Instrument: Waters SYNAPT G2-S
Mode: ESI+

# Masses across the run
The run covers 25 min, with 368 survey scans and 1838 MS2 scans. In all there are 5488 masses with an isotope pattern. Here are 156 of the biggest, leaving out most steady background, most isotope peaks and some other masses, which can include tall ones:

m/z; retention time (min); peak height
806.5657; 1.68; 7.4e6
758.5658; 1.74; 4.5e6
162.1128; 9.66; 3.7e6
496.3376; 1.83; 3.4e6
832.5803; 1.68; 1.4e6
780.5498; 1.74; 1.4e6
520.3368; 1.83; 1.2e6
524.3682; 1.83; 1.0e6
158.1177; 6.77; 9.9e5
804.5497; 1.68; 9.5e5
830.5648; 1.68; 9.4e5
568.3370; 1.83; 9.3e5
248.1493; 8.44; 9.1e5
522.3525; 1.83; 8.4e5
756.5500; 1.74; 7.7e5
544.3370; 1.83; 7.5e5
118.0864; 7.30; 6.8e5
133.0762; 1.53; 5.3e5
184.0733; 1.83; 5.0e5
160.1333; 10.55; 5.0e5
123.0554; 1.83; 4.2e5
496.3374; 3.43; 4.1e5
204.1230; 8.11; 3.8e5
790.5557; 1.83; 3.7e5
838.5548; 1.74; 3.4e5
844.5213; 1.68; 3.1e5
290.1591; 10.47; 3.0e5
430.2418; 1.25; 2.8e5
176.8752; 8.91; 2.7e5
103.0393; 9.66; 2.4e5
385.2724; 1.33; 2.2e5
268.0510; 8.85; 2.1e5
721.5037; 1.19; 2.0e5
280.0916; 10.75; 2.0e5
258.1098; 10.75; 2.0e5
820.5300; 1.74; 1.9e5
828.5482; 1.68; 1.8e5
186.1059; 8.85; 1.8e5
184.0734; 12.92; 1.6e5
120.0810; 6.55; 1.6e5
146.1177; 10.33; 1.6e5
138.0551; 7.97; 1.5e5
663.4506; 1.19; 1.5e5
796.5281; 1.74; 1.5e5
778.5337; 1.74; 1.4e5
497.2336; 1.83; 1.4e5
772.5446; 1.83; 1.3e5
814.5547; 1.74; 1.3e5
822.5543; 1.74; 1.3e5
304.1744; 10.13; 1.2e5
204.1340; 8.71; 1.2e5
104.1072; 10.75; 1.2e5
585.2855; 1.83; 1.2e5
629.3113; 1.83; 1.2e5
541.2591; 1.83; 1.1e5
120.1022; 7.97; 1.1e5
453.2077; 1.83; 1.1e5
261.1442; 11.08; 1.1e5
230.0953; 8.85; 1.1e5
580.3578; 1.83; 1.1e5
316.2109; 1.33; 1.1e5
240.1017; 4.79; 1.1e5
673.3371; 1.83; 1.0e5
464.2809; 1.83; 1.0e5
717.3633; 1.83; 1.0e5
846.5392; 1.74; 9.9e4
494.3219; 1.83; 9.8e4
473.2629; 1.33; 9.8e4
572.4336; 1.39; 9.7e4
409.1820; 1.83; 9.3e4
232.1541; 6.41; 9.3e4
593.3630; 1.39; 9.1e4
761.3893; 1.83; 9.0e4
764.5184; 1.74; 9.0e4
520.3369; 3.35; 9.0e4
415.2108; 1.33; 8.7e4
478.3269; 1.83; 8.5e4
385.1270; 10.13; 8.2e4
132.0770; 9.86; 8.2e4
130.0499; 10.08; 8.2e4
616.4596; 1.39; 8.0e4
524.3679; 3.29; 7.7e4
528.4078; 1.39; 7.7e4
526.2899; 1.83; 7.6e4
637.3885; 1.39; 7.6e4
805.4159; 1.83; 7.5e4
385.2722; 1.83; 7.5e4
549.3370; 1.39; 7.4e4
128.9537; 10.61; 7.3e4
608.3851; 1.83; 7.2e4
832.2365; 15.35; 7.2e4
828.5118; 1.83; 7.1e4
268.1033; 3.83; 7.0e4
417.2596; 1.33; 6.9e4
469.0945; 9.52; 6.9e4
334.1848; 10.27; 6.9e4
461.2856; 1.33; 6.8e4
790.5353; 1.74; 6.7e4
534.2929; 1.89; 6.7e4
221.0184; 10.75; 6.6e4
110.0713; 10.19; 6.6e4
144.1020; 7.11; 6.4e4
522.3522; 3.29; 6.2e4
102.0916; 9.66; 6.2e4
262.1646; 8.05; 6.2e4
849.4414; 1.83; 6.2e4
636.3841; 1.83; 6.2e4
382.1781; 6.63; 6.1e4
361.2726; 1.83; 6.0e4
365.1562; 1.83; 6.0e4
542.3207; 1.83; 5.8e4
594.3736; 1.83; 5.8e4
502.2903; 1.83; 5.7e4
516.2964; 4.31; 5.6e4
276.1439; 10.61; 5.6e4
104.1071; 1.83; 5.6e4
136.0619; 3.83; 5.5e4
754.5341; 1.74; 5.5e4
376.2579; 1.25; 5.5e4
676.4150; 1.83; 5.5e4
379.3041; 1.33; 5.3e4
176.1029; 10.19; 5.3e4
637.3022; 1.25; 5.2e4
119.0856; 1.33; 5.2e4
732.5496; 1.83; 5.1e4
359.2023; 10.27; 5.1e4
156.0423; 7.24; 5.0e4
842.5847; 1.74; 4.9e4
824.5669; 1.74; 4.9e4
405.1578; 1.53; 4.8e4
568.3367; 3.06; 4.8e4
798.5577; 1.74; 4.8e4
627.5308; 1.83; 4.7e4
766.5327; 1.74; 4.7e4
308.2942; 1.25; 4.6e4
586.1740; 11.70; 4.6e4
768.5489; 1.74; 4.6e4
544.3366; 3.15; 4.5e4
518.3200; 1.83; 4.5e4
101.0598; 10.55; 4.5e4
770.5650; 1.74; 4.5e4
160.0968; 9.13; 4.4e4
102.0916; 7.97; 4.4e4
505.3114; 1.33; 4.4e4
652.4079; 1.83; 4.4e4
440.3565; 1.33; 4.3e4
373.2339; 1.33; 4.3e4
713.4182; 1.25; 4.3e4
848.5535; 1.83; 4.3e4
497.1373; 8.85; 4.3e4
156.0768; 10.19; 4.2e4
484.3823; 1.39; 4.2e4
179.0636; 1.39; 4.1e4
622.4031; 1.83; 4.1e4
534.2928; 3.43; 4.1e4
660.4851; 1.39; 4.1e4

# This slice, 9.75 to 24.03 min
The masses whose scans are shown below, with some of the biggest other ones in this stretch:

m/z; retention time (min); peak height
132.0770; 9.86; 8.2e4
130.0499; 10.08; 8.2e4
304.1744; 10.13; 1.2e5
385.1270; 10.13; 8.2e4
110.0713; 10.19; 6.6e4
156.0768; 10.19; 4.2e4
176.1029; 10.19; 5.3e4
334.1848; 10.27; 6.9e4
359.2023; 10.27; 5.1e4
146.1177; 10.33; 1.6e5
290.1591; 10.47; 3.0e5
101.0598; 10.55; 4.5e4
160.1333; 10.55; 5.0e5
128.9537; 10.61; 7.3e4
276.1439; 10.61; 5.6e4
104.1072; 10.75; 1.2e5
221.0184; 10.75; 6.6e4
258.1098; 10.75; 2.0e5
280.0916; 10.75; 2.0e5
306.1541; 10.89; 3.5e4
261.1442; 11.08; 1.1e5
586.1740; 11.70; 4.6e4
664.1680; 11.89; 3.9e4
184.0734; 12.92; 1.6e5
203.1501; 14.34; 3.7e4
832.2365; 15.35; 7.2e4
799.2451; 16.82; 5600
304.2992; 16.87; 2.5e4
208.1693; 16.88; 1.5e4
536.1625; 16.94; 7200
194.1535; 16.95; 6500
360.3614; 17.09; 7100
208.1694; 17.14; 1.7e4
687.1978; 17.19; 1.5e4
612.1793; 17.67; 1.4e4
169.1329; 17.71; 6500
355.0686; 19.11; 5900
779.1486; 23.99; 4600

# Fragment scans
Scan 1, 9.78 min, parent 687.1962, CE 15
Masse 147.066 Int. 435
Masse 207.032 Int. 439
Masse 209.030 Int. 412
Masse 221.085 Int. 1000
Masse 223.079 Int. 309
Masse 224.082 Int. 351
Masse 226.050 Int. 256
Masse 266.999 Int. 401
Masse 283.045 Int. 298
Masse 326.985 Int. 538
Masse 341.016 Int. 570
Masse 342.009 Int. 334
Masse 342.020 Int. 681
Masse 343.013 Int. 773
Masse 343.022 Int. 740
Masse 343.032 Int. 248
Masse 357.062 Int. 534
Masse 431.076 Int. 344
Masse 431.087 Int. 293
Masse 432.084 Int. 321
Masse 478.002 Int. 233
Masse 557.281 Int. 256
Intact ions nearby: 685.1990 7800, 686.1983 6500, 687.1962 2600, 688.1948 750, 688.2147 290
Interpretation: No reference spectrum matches. Formula: undetermined.

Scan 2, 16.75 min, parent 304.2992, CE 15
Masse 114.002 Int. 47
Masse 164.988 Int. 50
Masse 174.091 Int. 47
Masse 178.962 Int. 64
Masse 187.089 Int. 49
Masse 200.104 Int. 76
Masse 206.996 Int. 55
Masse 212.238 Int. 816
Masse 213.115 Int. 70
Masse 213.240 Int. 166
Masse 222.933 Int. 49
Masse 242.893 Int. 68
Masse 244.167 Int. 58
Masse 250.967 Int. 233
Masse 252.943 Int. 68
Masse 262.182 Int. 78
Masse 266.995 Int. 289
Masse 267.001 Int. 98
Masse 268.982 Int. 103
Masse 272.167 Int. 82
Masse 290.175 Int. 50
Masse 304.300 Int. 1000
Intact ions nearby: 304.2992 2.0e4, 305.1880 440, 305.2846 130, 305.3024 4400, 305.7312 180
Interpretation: Tentatively Benzododecinium, CCCCCCCCCCCC[N+](C)(C)Cc1ccccc1 or a related isomer (C21H38N, [M]+).

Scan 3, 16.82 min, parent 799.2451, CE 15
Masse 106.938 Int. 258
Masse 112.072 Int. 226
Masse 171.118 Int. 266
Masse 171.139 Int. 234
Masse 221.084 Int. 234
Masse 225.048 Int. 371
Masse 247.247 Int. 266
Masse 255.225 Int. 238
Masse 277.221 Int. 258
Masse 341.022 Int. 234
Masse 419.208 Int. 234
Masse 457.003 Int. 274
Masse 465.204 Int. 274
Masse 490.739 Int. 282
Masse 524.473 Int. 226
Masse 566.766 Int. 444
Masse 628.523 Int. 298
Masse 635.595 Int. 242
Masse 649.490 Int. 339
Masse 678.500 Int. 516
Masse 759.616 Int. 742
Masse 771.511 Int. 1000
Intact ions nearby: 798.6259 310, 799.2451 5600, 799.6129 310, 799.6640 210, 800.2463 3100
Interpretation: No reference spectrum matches. Formula: undetermined. Small ions: 171.139 C10H19O2+, 171.118 C13H15+.

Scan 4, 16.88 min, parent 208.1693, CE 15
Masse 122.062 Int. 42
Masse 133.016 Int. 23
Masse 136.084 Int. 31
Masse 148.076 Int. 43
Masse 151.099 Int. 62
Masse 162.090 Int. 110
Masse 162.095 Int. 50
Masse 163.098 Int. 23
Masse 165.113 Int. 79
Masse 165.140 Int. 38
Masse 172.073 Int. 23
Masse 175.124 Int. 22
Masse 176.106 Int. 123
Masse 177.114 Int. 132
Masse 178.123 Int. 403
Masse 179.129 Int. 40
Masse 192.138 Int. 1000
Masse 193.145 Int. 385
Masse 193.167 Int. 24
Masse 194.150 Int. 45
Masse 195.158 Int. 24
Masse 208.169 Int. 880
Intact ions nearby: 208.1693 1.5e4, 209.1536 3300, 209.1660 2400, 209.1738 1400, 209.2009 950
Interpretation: Tentative composition C13H22NO+. Estimated probability 0.57.
Peak assignments: 178.123 = C11H16NO+ (loss of C2H6) | 192.138 = C12H18NO+ (loss of CH4) | 193.145 = C12H19NO+• | 208.169 = precursor
Structure candidates for C13H21NO [M+H]+, most likely first: CC(C)(C)c1ccc(O)c(C(C)(C)C)n1 (in silico) (13%) | not listed (87%)

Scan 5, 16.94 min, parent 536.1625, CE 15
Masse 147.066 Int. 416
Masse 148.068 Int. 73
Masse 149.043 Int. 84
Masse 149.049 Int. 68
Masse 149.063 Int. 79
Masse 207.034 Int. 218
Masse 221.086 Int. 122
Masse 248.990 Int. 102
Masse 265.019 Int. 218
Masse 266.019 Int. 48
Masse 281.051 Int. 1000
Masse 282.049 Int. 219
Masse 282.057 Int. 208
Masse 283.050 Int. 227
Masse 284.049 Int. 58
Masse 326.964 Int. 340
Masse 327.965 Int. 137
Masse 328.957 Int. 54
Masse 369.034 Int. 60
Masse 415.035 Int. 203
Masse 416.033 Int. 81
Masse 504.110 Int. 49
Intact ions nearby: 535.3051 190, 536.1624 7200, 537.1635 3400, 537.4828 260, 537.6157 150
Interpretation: Reads as siloxane background ion. Estimated probability 0.95.

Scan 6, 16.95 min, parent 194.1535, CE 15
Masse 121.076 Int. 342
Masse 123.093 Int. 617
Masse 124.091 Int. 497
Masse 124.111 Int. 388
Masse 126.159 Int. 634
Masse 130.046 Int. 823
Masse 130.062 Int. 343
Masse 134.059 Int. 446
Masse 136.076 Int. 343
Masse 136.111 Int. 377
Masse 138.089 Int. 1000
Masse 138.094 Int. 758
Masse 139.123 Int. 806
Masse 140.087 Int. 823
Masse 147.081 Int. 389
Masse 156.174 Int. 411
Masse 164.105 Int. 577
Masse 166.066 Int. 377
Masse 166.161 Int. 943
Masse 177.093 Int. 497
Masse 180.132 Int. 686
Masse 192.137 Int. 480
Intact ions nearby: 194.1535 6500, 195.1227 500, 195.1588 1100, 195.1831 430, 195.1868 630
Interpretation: Tentative composition C12H20NO+. A better scan would help confirm this. Much of the strong signal is not assigned to this ion.

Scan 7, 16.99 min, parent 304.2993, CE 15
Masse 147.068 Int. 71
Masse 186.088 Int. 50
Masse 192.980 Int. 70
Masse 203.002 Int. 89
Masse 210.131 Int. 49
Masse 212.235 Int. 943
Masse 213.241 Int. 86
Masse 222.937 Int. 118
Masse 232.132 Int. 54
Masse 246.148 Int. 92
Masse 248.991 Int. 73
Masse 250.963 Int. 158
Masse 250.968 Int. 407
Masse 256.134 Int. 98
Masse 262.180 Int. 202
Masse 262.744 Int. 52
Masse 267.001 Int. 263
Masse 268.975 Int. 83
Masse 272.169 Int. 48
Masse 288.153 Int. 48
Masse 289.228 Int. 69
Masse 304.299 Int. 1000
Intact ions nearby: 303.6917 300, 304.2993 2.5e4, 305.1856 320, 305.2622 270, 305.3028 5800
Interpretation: Tentative composition C21H38N+. Much of the strong signal is not assigned to this ion.

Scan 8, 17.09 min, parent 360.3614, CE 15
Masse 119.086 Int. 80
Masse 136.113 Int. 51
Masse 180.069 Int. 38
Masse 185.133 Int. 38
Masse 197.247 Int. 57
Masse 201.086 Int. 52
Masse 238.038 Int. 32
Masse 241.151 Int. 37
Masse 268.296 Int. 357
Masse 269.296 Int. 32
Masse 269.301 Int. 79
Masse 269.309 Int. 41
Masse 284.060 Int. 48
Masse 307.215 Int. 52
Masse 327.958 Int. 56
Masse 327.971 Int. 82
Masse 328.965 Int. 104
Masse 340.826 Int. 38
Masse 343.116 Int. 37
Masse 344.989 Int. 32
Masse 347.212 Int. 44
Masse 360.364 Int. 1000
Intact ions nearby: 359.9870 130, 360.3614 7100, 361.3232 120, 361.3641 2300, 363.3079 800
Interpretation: Tentative composition C25H46N+.

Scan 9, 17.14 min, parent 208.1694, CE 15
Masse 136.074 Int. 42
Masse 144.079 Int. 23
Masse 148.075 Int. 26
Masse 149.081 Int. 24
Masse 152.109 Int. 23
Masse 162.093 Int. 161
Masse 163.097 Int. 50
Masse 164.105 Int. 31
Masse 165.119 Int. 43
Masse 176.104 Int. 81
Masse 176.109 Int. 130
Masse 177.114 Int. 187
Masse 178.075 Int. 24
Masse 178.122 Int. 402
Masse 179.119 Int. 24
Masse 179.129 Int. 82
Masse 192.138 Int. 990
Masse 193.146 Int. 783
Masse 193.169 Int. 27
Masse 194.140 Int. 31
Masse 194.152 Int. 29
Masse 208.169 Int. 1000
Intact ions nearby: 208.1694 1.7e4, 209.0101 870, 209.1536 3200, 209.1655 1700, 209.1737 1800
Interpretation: Tentative composition C13H22NO+. Another ion of the same compound would help confirm this. Estimated probability 0.62.
Peak assignments: 178.122 = C11H16NO+ (loss of C2H6) | 192.138 = C12H18NO+ (loss of CH4) | 193.146 = C12H19NO+• | 208.169 = precursor

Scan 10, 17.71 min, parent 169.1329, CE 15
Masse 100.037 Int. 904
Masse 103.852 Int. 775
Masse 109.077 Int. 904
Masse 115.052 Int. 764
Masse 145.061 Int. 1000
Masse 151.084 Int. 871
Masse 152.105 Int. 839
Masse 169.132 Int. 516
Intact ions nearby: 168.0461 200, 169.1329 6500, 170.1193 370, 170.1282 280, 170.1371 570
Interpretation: The ion is C9H17N2O+. A better scan would help confirm this. Much of the strong signal is not assigned to this ion.

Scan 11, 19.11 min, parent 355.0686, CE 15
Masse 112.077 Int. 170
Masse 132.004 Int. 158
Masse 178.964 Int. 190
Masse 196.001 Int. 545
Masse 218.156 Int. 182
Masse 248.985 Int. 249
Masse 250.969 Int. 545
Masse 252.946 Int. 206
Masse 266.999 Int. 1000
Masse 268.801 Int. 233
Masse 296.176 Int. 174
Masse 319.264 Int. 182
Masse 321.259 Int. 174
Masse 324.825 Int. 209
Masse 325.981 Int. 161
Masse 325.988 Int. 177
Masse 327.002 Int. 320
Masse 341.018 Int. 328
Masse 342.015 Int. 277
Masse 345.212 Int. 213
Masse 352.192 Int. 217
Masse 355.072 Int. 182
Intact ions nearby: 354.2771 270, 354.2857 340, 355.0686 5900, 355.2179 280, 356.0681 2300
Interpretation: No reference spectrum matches. Formula: undetermined. Small ions: 112.077 C6H10NO+.

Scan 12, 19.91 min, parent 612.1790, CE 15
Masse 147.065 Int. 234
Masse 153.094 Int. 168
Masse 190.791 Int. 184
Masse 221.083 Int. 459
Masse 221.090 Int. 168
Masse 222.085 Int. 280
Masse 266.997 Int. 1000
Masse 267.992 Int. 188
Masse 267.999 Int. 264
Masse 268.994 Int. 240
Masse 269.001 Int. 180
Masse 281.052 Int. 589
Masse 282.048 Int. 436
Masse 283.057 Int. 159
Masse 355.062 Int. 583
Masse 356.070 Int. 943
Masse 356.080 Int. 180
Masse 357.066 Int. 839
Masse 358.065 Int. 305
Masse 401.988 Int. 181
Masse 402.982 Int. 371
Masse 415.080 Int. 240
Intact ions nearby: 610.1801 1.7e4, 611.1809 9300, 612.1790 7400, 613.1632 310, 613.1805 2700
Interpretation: Reads as siloxane background ion. A better scan would help confirm this. Estimated probability 0.93.

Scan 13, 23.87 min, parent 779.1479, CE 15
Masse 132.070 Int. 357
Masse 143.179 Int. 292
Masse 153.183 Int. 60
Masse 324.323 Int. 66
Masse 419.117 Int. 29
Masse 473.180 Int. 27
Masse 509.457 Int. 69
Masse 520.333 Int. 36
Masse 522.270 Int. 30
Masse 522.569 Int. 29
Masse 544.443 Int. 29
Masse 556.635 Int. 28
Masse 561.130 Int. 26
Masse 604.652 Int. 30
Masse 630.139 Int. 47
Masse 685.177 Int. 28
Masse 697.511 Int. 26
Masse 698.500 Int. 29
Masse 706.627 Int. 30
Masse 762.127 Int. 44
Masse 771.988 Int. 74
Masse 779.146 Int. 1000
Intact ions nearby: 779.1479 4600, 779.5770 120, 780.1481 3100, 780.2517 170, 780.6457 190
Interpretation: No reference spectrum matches. Formula: undetermined. Neutral losses: NH3 to 762.127. Small ions: 143.179 C10H23+.

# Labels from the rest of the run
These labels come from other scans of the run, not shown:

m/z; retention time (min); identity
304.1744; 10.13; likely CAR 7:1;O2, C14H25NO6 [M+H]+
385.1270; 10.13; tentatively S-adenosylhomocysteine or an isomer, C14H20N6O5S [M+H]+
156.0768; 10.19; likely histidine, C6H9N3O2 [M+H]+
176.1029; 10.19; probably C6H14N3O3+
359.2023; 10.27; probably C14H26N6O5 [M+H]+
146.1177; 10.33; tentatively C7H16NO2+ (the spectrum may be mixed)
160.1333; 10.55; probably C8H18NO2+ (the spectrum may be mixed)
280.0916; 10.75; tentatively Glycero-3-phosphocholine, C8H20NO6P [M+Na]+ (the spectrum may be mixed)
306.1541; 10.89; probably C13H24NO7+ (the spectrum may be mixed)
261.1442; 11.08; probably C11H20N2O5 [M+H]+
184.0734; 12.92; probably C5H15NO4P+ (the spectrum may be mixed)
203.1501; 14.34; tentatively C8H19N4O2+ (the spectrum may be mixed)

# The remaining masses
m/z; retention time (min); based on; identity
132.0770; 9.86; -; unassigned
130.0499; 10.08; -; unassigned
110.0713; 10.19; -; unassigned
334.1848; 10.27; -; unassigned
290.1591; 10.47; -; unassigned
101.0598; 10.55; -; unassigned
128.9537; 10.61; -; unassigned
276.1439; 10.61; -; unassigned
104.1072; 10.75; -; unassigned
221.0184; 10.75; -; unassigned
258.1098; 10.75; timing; probably [M+H]+ of the molecule that gives 280.0916 (tentatively Glycero-3-phosphocholine)
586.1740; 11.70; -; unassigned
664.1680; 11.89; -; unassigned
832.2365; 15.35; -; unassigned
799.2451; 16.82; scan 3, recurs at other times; unassigned (perhaps background, or a peak's tail)
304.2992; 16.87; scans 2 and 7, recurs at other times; tentatively Benzododecinium or an isomer, C21H38N [M]+, usually a lab contaminant (perhaps background, or a peak's tail)
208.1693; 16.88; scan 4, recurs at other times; tentatively C13H22NO+ (perhaps background, or a peak's tail)
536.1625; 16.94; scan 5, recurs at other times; probably a siloxane background ion (perhaps background, or a peak's tail)
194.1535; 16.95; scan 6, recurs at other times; tentatively C12H20NO+ (the spectrum may be mixed) (perhaps background, or a peak's tail)
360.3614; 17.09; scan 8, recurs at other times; tentatively C25H46N+ (perhaps background, or a peak's tail)
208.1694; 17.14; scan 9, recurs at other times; tentatively C13H22NO+ (perhaps background, or a peak's tail)
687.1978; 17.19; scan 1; unassigned
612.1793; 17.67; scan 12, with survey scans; probably an isotope peak of 610.1807
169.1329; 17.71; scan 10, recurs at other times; probably C9H17N2O+ (the spectrum may be mixed) (perhaps background, or a peak's tail)
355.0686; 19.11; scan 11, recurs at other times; unassigned (perhaps background, or a peak's tail)
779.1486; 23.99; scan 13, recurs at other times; unassigned (perhaps background, or a peak's tail)

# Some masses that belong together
- At 10.75 min, 2 masses probably come from one molecule, tentatively Glycero-3-phosphocholine (C8H20NO6P): 280.0916 [M+Na]+ and 258.1098 [M+H]+.